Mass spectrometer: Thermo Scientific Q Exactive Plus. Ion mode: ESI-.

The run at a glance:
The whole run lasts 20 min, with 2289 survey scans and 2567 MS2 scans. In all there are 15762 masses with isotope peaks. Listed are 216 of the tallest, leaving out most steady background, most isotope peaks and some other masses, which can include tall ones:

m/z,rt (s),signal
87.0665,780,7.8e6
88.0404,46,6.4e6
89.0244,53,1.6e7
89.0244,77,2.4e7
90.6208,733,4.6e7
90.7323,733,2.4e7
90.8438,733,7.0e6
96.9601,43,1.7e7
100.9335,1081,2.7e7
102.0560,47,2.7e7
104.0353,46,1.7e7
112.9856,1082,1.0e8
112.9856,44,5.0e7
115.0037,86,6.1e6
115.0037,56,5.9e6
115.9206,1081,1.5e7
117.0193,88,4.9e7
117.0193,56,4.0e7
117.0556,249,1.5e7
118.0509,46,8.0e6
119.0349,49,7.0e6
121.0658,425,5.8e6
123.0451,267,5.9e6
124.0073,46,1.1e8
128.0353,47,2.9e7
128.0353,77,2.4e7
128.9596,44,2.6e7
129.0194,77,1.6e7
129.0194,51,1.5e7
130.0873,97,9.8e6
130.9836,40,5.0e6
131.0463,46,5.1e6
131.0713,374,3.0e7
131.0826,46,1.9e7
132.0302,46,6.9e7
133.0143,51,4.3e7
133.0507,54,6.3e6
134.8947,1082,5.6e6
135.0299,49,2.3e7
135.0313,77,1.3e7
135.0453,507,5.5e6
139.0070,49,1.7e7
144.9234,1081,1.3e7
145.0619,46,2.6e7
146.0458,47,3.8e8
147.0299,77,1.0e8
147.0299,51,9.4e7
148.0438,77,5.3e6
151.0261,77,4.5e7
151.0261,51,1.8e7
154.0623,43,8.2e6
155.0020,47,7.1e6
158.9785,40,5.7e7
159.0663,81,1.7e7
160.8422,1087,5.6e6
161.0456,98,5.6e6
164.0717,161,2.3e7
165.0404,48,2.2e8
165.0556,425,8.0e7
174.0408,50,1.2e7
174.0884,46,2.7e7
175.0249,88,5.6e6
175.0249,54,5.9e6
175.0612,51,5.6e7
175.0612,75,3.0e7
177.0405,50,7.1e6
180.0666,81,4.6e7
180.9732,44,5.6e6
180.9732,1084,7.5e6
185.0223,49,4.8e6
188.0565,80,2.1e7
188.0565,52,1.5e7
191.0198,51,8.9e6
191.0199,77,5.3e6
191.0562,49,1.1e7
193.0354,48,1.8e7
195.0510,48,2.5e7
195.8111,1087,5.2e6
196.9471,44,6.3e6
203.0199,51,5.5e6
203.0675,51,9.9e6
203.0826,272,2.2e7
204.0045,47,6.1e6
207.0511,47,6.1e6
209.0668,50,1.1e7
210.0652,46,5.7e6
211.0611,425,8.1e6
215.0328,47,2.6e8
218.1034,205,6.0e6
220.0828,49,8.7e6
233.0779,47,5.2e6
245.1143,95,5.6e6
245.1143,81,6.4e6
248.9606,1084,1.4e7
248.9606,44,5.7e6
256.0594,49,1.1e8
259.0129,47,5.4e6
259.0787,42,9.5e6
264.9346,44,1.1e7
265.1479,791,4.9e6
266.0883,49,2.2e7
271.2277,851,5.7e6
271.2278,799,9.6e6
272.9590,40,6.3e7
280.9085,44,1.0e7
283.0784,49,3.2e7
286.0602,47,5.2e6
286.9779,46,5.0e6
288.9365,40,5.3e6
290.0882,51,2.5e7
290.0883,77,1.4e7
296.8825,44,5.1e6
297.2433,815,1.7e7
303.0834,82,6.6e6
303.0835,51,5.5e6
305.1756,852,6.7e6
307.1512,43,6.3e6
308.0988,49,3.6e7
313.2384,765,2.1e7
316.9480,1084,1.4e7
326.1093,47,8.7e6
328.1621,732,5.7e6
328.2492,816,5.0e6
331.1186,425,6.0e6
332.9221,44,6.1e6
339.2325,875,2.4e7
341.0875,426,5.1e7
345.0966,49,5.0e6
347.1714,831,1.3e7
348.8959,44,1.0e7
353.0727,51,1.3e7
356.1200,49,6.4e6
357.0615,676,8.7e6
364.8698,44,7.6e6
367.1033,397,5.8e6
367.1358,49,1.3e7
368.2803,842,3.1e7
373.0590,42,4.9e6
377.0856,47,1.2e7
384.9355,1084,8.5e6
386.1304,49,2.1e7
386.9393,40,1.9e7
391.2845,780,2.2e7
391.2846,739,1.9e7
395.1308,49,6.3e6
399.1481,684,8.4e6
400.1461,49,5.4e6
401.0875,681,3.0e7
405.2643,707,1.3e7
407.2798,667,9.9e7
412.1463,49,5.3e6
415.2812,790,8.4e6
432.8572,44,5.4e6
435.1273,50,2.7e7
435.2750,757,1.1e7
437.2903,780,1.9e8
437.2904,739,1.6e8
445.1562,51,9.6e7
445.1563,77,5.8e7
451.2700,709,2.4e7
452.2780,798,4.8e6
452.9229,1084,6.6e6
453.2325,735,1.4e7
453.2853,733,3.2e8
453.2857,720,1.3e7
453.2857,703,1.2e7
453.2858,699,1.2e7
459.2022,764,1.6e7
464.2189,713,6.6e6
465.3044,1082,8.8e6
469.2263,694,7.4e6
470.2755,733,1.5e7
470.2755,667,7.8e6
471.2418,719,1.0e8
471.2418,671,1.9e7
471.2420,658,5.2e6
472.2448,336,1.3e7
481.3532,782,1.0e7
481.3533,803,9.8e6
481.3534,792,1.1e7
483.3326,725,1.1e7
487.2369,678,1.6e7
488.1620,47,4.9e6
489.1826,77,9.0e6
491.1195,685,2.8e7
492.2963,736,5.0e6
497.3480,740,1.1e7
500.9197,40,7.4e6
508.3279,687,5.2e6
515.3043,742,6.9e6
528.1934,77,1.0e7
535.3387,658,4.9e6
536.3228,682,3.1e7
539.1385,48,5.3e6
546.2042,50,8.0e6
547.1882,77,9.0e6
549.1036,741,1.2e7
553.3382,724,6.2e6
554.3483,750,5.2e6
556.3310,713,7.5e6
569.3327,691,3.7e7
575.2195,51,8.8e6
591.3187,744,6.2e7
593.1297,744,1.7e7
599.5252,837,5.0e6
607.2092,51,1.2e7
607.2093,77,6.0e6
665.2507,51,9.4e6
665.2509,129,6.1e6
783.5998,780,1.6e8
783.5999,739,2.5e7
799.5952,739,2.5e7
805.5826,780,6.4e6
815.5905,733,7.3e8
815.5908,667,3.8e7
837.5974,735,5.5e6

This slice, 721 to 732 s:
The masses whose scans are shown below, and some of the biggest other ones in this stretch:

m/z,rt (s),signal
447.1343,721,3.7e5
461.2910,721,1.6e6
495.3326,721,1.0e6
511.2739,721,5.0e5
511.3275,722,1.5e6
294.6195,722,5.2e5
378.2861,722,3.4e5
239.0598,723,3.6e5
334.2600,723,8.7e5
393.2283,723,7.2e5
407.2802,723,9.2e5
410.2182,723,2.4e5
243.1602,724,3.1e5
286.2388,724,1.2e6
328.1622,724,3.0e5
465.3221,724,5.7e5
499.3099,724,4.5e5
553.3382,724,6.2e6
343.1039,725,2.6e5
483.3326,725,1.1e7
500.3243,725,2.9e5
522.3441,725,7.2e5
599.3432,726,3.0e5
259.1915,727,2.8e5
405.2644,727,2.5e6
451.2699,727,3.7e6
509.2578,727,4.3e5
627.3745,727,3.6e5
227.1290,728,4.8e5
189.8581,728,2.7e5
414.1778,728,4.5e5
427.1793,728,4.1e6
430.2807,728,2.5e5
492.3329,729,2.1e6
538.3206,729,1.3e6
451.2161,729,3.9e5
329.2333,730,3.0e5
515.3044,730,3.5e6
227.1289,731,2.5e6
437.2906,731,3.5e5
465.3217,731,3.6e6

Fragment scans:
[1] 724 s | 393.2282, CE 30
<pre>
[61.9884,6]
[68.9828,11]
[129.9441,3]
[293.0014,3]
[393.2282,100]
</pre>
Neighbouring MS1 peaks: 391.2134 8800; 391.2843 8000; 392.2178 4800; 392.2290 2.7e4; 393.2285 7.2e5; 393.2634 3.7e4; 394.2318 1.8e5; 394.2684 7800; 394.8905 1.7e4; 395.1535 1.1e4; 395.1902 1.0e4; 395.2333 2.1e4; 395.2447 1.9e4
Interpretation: Ion formula probably C22H33O6-. A better scan would help confirm this.

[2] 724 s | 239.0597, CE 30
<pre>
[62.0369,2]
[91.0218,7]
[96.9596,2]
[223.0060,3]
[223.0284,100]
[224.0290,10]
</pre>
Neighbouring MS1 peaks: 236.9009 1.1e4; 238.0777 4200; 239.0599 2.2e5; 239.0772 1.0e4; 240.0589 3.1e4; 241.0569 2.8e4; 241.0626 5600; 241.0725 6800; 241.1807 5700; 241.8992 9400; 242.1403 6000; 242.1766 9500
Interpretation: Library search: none. Formula candidates: C8H15O6S-, score 0.75. Top candidate: [M-H]- of C8H16O6S. If C8H15O6S-: fragments: 223.0284 C7H11O6S-, 91.0218 C3H7OS-.

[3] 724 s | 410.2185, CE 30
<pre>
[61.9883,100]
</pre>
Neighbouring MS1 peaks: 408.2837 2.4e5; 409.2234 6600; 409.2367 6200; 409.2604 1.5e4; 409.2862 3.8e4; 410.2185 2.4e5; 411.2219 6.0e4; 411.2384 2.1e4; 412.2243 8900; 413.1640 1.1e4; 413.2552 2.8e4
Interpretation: Ion formula C21H32NO7-; adduct and structure open.

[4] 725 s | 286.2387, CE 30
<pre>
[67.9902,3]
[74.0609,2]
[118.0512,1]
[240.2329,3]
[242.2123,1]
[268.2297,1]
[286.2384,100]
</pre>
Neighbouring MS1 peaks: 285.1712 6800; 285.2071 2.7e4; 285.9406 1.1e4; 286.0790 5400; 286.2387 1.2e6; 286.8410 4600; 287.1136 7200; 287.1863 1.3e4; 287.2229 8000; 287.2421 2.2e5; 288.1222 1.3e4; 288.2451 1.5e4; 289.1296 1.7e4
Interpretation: Ion formula C16H32NO3-; adduct and structure open.
Assigned peaks:
  67.9902 C3O2-•
  74.0609 C3H8NO-
  118.0512 C4H8NO3- (C12H24 lost)
  240.2329 C15H30NO- (CH2O2 lost)
  242.2123 C14H28NO2- (C2H4O lost)
  286.2384 C16H32NO3- precursor

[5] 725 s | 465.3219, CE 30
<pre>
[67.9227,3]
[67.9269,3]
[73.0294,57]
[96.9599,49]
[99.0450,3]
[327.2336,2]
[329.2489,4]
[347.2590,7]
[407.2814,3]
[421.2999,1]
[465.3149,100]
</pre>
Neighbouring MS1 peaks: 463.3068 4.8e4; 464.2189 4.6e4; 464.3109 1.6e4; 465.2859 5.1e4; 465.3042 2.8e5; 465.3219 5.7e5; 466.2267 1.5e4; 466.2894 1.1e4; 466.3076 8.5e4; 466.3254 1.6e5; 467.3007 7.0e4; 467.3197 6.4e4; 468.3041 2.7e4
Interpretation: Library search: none. Formula: undetermined.

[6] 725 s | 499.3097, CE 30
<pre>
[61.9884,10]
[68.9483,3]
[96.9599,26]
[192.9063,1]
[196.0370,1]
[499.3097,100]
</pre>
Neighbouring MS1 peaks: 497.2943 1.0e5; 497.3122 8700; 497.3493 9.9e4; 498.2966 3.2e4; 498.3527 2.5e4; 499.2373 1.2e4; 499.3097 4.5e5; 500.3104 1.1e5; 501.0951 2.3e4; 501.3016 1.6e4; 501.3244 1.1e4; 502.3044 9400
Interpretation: Ion formula C27H47O6S-; adduct and structure open. A better scan would help confirm this.
Assigned peaks:
  96.9599 HO4S-
  499.3097 C27H47O6S- precursor

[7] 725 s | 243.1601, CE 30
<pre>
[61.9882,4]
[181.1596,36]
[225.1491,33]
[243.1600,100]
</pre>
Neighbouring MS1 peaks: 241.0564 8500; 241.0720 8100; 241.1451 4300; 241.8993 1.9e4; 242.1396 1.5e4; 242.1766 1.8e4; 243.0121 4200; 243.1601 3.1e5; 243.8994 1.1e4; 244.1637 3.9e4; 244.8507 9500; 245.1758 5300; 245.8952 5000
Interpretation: Ion formula C13H23O4-; adduct and structure open. Class: Fatty Acyls.
Assigned peaks:
  181.1596 C12H21O- (CH2O3 lost)
  225.1491 C13H21O3- (H2O lost)
  243.1600 C13H23O4- precursor

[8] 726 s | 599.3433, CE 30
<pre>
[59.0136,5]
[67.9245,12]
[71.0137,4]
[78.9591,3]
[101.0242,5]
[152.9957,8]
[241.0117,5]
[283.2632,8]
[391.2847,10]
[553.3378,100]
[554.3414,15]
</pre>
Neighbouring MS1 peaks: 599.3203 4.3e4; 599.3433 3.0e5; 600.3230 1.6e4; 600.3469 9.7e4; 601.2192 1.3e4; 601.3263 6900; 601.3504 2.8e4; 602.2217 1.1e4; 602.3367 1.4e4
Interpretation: Ion formula C31H51O11-; adduct and structure open.
Assigned peaks:
  59.0136 C2H3O2-
  71.0137 C3H3O2-
  101.0242 C4H5O3-
  283.2632 C18H35O2-
  391.2847 C24H39O4-
  553.3378 C30H49O9- (CH2O2 lost)

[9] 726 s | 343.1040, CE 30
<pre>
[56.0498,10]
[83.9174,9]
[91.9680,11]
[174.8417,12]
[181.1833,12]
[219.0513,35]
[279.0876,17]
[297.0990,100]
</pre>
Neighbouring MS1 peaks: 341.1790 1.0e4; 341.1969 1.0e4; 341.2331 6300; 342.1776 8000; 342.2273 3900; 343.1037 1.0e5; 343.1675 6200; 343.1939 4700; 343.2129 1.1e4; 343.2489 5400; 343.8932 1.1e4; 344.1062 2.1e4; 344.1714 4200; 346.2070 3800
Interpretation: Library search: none. Formula: undetermined. Losses from the precursor: CH2O2 to 297.0990, CH2O2 + H2O to 279.0876.

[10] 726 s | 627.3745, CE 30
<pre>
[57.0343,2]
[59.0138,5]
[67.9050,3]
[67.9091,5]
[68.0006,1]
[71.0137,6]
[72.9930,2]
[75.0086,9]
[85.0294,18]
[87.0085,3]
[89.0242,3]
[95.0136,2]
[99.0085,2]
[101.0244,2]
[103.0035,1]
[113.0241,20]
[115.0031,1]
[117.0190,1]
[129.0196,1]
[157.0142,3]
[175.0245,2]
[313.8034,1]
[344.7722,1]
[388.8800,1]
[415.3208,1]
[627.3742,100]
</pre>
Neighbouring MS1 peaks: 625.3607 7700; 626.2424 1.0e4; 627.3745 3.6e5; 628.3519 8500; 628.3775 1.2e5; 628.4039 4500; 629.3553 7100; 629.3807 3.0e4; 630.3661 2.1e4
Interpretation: Likely formula C33H56O11 ([M-H]-, ion C33H55O11-). Class: Steroids and steroid derivatives.
Assigned peaks:
  57.0343 C3H5O-
  59.0138 C2H3O2-
  71.0137 C3H3O2-
  72.9930 C2HO3-
  75.0086 C2H3O3-
  85.0294 C4H5O2-
  87.0085 C3H3O3-
  89.0242 C3H5O3-
  95.0136 C5H3O2-
  99.0085 C4H3O3-
  101.0244 C4H5O3-
  103.0035 C3H3O4-
  113.0241 C5H5O3-
  115.0031 C4H3O4-
  117.0190 C4H5O4-
  129.0196 C5H5O4-
  157.0142 C6H5O5-
  175.0245 C6H7O6-
  415.3208 C27H43O3-
  627.3742 C33H55O11- precursor

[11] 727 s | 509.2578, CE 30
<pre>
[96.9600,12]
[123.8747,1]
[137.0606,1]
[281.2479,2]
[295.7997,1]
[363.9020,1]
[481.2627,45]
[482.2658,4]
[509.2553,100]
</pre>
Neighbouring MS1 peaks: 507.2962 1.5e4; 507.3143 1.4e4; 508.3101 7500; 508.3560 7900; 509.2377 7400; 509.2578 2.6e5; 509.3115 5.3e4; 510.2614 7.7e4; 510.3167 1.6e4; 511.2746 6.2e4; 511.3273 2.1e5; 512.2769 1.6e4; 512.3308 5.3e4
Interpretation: Ion formula probably C27H41O7S-.
Assigned peaks:
  96.9600 HO4S-
  281.2479 C18H33O2-
  481.2627 C26H41O6S- (CO lost)
  509.2553 C27H41O7S- precursor

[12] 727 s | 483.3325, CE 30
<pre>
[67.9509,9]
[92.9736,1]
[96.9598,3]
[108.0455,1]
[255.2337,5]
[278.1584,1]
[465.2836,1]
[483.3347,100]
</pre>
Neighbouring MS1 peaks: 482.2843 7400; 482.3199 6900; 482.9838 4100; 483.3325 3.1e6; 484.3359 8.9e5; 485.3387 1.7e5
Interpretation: Ion formula probably C27H47O7-. A better scan would help confirm this.

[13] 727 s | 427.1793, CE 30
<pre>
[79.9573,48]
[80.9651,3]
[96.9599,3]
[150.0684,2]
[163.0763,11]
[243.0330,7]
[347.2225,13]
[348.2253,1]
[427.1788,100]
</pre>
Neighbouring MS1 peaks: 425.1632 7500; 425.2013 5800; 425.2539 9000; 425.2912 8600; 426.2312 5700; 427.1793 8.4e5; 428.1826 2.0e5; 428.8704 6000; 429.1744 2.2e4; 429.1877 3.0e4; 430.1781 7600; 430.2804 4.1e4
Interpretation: Likely formula C21H32O7S ([M-H]-, ion C21H31O7S-).
Chance of each structure for C21H32O7S [M-H]-:
  Cc1c(C)c2c(c(C)c1OS(=O)(=O)O)CCC(C)(CCCC(C)CCC(=O)O)O2 (in silico), p=0.19
  something else, p=0.81
Assigned peaks:
  80.9651 HO3S-
  96.9599 HO4S-
  163.0763 C10H11O2-
  243.0330 C10H11O5S- (C11H20O2 lost)
  347.2225 C21H31O4- (SO3 lost)
  427.1788 C21H31O7S- precursor

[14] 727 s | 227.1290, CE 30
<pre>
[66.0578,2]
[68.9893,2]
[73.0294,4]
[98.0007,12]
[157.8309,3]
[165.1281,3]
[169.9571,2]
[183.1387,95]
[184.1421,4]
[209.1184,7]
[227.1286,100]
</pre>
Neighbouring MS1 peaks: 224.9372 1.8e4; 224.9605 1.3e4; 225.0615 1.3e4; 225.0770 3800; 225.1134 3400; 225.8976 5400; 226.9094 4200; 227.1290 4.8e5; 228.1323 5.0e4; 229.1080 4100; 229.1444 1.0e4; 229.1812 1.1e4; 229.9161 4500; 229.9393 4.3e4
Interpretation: Likely formula C12H20O4 ([M-H]-, ion C12H19O4-). Class: Fatty Acyls.
Assigned peaks:
  73.0294 C3H5O2- (C9H14O2 lost)
  98.0007 C4H2O3-•
  183.1387 C11H19O2- (CO2 lost)
  209.1184 C12H17O3- (H2O lost)
  227.1286 C12H19O4- precursor

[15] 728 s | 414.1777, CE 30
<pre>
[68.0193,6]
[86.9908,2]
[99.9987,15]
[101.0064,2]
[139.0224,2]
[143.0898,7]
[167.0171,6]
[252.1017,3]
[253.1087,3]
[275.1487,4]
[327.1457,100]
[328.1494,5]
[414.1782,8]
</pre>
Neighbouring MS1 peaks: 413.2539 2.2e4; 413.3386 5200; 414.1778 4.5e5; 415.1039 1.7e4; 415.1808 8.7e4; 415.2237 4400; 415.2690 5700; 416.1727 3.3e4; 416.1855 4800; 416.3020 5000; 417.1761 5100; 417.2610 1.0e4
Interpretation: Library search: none. Formula candidates: C20H32NO4S2-, score 0.76. Top candidate: [M-H]- of C20H33NO4S2. If C20H32NO4S2-: fragment formulas: 327.1457 C17H27O2S2-, 167.0171 C8H7O2S-, 143.0898 C8H15S-.

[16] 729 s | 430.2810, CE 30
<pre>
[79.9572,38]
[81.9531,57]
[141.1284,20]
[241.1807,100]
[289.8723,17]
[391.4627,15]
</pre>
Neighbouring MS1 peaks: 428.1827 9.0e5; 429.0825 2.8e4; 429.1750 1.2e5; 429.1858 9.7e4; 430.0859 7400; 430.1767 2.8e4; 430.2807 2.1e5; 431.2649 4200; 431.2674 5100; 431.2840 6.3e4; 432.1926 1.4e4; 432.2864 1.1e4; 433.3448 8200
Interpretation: Ion formula probably C22H40NO7-. A better scan would help confirm this.

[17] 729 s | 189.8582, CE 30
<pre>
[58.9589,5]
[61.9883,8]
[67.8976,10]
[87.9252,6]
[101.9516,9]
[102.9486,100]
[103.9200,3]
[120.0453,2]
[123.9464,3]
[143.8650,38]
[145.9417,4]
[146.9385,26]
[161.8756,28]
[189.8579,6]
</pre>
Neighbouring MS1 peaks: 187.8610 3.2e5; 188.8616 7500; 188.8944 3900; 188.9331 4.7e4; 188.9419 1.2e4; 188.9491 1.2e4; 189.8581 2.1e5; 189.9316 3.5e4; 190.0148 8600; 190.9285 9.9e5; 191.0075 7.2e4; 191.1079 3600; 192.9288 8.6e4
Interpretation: Likely inorganic or metal-containing ion.

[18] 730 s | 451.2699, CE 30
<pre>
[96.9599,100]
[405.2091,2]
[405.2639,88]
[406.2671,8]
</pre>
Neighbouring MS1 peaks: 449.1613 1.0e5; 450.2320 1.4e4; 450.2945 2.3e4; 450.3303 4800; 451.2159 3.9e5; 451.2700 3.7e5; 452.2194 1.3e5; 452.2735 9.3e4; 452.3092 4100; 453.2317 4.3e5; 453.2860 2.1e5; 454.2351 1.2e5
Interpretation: Ion formula C25H39O7-; adduct and structure open. The spectrum may be mixed.

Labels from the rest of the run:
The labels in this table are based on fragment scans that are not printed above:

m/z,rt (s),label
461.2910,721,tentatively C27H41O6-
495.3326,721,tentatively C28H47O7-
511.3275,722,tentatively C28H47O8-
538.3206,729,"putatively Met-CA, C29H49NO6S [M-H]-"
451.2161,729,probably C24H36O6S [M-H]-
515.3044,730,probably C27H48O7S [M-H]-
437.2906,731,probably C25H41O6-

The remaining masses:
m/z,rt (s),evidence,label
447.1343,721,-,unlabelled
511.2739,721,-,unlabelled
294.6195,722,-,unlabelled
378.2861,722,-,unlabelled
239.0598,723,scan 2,unlabelled
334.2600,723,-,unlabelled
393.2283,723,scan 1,tentatively C22H33O6-
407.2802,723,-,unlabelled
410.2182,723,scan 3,C21H32NO7-
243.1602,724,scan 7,C13H23O4-
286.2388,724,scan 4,C16H32NO3-
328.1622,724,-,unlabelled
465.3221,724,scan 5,unlabelled
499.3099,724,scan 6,probably C27H47O6S-
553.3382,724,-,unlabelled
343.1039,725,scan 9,unlabelled
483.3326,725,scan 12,tentatively C27H47O7-
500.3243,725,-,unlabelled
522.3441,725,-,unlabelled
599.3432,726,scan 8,C31H51O11-
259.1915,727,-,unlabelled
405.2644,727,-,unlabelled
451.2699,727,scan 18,probably C25H39O7- (the spectrum may be mixed)
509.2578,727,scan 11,tentatively C27H41O7S-
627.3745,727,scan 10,probably C33H56O11 [M-H]-
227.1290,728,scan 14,probably C12H20O4 [M-H]-
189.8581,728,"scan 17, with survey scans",probably an isotope peak of 187.8610
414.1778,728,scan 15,unlabelled
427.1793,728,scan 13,probably C21H32O7S [M-H]-
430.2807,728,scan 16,tentatively C22H40NO7-
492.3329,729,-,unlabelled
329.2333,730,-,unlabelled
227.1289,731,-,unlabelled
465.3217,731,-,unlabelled